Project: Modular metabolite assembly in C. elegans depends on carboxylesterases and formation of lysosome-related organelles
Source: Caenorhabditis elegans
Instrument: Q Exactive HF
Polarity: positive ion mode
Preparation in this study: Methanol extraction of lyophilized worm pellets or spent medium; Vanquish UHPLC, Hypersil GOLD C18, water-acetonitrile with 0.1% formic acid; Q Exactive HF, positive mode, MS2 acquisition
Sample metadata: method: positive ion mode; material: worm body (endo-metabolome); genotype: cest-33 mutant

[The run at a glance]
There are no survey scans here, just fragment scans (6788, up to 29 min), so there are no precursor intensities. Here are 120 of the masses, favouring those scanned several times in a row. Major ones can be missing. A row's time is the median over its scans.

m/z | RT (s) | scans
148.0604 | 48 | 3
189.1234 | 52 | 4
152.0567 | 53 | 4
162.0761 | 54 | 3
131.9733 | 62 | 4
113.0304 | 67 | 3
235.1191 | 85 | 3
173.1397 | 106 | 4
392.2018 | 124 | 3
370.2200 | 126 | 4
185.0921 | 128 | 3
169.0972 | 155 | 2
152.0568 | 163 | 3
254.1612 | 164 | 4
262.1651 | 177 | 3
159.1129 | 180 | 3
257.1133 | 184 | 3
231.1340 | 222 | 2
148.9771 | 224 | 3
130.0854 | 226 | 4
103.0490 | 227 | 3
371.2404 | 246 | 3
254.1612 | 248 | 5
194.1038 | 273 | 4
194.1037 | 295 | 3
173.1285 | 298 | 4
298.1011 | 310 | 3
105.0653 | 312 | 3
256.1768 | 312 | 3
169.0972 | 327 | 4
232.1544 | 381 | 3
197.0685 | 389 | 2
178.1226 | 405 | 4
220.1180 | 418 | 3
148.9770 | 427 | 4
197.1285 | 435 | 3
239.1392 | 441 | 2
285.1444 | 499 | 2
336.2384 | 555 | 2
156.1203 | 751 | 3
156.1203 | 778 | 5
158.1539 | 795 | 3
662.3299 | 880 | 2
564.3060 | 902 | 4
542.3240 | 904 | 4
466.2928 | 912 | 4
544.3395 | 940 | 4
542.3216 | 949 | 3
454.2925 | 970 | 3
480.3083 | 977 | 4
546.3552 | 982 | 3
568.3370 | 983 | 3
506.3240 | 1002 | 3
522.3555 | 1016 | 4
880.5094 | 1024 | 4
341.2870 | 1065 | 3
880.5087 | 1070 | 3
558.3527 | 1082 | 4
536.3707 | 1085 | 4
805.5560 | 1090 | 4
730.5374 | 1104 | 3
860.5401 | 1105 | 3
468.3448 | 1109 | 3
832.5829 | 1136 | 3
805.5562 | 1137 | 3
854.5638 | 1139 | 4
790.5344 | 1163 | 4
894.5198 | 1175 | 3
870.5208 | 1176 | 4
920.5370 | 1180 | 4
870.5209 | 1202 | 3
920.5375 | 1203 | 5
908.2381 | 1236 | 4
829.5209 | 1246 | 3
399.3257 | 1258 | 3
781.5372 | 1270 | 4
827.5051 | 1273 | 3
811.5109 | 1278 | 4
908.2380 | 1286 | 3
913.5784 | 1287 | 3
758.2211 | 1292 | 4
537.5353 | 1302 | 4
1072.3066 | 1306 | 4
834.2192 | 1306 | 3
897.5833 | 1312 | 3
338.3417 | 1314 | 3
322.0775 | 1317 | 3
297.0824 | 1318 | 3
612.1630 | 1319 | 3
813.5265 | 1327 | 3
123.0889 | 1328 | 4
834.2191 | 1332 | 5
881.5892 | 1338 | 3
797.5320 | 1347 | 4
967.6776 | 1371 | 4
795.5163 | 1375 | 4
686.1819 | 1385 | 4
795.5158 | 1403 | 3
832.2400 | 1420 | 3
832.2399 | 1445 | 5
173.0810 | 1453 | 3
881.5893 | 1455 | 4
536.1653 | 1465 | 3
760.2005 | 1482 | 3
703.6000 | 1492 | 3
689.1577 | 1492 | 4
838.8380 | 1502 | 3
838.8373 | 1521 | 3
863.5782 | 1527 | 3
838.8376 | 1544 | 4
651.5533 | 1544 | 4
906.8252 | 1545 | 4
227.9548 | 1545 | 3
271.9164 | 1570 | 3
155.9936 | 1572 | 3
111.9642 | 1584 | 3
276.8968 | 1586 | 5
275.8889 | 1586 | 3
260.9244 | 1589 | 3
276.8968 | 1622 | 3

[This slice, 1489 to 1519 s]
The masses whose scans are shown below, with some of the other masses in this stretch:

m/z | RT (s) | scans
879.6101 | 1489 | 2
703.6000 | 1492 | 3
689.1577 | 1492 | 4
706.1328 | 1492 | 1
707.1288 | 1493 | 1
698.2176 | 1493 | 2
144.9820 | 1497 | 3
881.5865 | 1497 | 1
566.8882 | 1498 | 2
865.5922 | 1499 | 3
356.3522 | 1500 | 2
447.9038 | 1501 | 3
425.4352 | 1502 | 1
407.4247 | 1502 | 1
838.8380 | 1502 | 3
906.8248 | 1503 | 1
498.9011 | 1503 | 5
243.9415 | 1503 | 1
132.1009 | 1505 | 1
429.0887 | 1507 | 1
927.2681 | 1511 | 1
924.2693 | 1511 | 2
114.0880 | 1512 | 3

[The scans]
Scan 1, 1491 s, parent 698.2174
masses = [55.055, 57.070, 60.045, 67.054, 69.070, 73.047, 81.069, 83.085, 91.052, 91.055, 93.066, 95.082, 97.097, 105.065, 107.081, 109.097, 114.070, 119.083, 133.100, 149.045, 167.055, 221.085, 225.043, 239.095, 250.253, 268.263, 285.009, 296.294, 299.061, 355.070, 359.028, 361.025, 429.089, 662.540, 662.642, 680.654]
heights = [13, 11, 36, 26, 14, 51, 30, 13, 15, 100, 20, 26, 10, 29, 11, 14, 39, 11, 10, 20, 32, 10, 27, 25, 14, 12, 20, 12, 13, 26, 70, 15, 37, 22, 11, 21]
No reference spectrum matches. No confident formula. By mass alone: 167.055 C6H7N4O2+, 149.045 C6H5N4O+, 133.100 C10H13+, 107.081 C3H11N2O2+, 105.065 C3H9N2O2+, 83.085 C6H11+, 81.069 C6H9+.

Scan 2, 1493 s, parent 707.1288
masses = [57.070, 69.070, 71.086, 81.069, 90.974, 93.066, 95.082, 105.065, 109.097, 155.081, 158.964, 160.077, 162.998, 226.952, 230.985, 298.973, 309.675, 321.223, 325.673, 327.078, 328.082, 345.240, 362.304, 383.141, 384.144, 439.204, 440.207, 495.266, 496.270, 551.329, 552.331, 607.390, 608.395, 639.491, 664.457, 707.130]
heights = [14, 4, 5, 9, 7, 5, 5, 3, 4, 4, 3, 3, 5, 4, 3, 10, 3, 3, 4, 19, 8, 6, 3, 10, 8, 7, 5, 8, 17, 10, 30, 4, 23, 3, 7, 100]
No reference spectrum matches. No confident formula. By mass alone: 155.081 C7H11N2O2+, 105.065 C3H9N2O2+, 81.069 C6H9+.

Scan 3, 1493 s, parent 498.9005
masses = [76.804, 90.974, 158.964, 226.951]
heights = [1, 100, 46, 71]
Reads as salt cluster ion. Confidence 0.96.

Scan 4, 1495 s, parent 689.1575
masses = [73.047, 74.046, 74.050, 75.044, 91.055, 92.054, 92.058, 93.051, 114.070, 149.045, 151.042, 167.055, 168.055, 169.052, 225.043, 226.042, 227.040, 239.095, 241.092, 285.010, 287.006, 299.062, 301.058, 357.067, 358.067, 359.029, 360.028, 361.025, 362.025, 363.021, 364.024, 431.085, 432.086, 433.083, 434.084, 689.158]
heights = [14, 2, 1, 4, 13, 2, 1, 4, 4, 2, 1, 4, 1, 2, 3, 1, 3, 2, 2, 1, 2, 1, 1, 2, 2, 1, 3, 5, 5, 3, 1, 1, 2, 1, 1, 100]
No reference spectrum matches. No confident formula. By mass alone: 167.055 C6H7N4O2+, 149.045 C6H5N4O+, 75.044 C3H7O2+.

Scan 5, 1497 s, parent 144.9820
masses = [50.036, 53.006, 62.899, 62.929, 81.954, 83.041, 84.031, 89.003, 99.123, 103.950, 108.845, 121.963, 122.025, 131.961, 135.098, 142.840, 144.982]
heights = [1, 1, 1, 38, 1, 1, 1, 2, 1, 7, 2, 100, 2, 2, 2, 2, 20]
Reads as inorganic or metal-containing ion. Confidence 0.80.

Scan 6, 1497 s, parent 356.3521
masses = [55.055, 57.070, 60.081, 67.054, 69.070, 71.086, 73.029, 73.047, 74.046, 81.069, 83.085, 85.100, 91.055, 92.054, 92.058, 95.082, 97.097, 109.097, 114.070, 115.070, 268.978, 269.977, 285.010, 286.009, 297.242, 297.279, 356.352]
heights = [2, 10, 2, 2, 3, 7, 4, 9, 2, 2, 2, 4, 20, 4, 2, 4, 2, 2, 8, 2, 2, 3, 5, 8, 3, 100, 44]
Best ion formula, uncertain: C22H46NO2+. The call may need more than this one scan.

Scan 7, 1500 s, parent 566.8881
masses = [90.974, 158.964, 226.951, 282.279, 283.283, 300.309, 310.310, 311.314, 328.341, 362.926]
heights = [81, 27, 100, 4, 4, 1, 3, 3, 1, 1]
Reads as salt cluster ion. Confidence 0.80.

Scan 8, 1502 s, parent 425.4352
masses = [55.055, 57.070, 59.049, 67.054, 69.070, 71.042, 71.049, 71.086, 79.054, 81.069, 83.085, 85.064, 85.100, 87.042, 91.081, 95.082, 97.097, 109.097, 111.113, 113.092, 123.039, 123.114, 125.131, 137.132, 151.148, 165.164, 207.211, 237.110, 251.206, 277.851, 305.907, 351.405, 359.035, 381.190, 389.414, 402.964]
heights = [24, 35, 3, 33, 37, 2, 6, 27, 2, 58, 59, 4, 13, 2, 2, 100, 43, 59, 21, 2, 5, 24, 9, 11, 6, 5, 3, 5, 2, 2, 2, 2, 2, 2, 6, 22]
The ion is C28H57O2+. Another ion of the same compound would help confirm this. Confidence 0.93.
Peak assignments:
  55.055 C4H7+
  57.070 C4H9+
  67.054 C5H7+
  69.070 C5H9+
  71.049 C4H7O+
  71.086 C5H11+
  81.069 C6H9+
  83.085 C6H11+
  85.064 C5H9O+
  85.100 C6H13+
  137.132 C10H17+
  151.148 C11H19+

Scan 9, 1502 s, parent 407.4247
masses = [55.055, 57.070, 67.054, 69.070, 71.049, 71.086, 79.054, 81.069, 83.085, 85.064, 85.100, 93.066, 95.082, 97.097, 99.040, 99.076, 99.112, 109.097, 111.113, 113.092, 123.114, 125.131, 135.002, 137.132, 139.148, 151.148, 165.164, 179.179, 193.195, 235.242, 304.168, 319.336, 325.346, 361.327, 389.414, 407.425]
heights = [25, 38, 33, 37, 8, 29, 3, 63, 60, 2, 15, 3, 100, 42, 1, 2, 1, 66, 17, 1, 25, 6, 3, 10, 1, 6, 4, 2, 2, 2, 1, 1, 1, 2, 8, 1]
The ion is C28H55O+. Confidence 0.97.
Possible structures for C28H54O [M+H]+ (probability):
  octacosa-19,22-dien-10-ol, CCCCCC=CCC=CCCCCCCCCC(O)CCCCCCCCC (0.07)
  octacosa-19,22-dien-11-ol, CCCCCC=CCC=CCCCCCCCC(O)CCCCCCCCCC (0.05)
  CCCCCCCCC=CCCCCCCCCCCCCCCCCC(C)=O (in silico) (0.03)
  none of these (0.85)
Peak assignments:
  55.055 C4H7+
  57.070 C4H9+
  67.054 C5H7+
  69.070 C5H9+
  71.049 C4H7O+
  71.086 C5H11+
  81.069 C6H9+
  83.085 C6H11+
  85.100 C6H13+
  125.131 C9H17+
  137.132 C10H17+
  407.425 C28H55O+ (precursor)

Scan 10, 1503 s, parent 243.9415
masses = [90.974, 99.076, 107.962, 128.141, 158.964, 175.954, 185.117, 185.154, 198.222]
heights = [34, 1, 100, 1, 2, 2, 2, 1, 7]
Reads as inorganic or metal-containing ion. Confidence 0.80.

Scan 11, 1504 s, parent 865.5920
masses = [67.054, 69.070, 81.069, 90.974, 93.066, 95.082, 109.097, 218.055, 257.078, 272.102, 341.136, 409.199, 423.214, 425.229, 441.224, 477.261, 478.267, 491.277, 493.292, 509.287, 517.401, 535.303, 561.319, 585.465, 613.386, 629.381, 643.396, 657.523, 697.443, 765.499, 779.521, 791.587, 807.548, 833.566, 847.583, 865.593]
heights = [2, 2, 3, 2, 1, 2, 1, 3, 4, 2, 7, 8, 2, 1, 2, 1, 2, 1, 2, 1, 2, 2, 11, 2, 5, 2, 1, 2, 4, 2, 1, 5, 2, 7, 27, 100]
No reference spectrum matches. No confident formula. Neutral losses: C2H2O3 to 791.587. By mass alone: 81.069 C6H9+.

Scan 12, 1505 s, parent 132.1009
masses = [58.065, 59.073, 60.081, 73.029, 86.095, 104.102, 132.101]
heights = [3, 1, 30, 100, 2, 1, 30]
C6H14NO2+; most likely C6H13NO2 as [M+H]+. No structure assigned. Confidence 0.77.
Peak assignments:
  60.081 C3H10N+
  73.029 C3H5O2+
  132.101 C6H14NO2+ (precursor)

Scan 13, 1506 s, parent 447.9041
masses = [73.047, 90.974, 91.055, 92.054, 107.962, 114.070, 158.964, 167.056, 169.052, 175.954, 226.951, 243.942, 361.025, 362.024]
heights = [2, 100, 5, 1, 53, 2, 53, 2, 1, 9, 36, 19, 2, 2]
Reads as inorganic or metal-containing ion. Confidence 0.80.

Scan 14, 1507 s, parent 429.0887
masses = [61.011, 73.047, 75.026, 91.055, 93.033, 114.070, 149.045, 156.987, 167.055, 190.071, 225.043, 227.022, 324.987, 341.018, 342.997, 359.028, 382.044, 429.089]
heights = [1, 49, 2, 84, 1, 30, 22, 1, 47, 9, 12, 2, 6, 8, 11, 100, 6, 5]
Reads as siloxane background ion. Confidence 0.95.

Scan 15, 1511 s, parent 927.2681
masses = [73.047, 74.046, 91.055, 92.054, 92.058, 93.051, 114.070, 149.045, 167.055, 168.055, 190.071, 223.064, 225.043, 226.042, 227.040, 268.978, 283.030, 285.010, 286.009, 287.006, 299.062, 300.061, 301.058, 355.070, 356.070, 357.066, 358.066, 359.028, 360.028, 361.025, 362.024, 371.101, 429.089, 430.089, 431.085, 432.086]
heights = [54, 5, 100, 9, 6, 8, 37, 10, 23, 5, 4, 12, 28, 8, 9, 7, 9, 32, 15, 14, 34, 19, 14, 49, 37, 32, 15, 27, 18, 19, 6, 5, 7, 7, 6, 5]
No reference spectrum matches. No confident formula. By mass alone: 167.055 C6H7N4O2+, 149.045 C6H5N4O+.

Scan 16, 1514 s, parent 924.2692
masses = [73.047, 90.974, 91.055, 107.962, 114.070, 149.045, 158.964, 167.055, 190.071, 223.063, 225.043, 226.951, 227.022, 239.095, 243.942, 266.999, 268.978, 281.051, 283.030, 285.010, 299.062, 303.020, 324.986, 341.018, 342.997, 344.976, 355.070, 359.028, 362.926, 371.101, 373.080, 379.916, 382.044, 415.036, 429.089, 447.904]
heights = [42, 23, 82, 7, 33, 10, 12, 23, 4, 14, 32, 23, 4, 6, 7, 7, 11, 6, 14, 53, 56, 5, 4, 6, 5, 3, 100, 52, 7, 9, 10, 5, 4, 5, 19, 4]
Reads as siloxane background ion. Confidence 0.95.

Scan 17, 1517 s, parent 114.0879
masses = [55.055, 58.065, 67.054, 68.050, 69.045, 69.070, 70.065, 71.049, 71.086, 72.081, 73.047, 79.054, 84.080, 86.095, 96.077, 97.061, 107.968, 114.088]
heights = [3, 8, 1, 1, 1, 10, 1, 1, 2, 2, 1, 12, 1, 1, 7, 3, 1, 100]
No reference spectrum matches. No confident formula. Neutral losses: NH3 to 97.061, H2O to 96.077.

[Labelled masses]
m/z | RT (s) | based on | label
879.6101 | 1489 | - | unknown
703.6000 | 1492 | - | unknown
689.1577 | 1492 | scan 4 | unknown
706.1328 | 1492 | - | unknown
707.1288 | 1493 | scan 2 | unknown
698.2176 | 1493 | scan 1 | unknown
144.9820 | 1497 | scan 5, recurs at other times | probably an inorganic or metal-containing ion (perhaps background, or a peak's tail)
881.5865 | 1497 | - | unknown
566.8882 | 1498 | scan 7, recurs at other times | probably a salt cluster ion (perhaps background, or a peak's tail)
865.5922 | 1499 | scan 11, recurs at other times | unknown (perhaps background, or a peak's tail)
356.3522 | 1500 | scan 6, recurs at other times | tentatively C22H46NO2+ (perhaps background, or a peak's tail)
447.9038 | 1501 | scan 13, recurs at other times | probably an inorganic or metal-containing ion (perhaps background, or a peak's tail)
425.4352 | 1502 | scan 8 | probably C28H57O2+
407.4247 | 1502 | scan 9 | C28H55O+
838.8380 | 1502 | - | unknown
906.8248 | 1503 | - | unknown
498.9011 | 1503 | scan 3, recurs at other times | probably a salt cluster ion (perhaps background, or a peak's tail)
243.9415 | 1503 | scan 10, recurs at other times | probably an inorganic or metal-containing ion (perhaps background, or a peak's tail)
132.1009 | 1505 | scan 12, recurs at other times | probably C6H13NO2 [M+H]+ (perhaps background, or a peak's tail)
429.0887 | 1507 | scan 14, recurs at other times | probably a siloxane background ion (perhaps background, or a peak's tail)
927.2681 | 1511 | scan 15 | unknown
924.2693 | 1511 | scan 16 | probably a siloxane background ion
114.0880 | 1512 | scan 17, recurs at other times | unknown (perhaps background, or a peak's tail)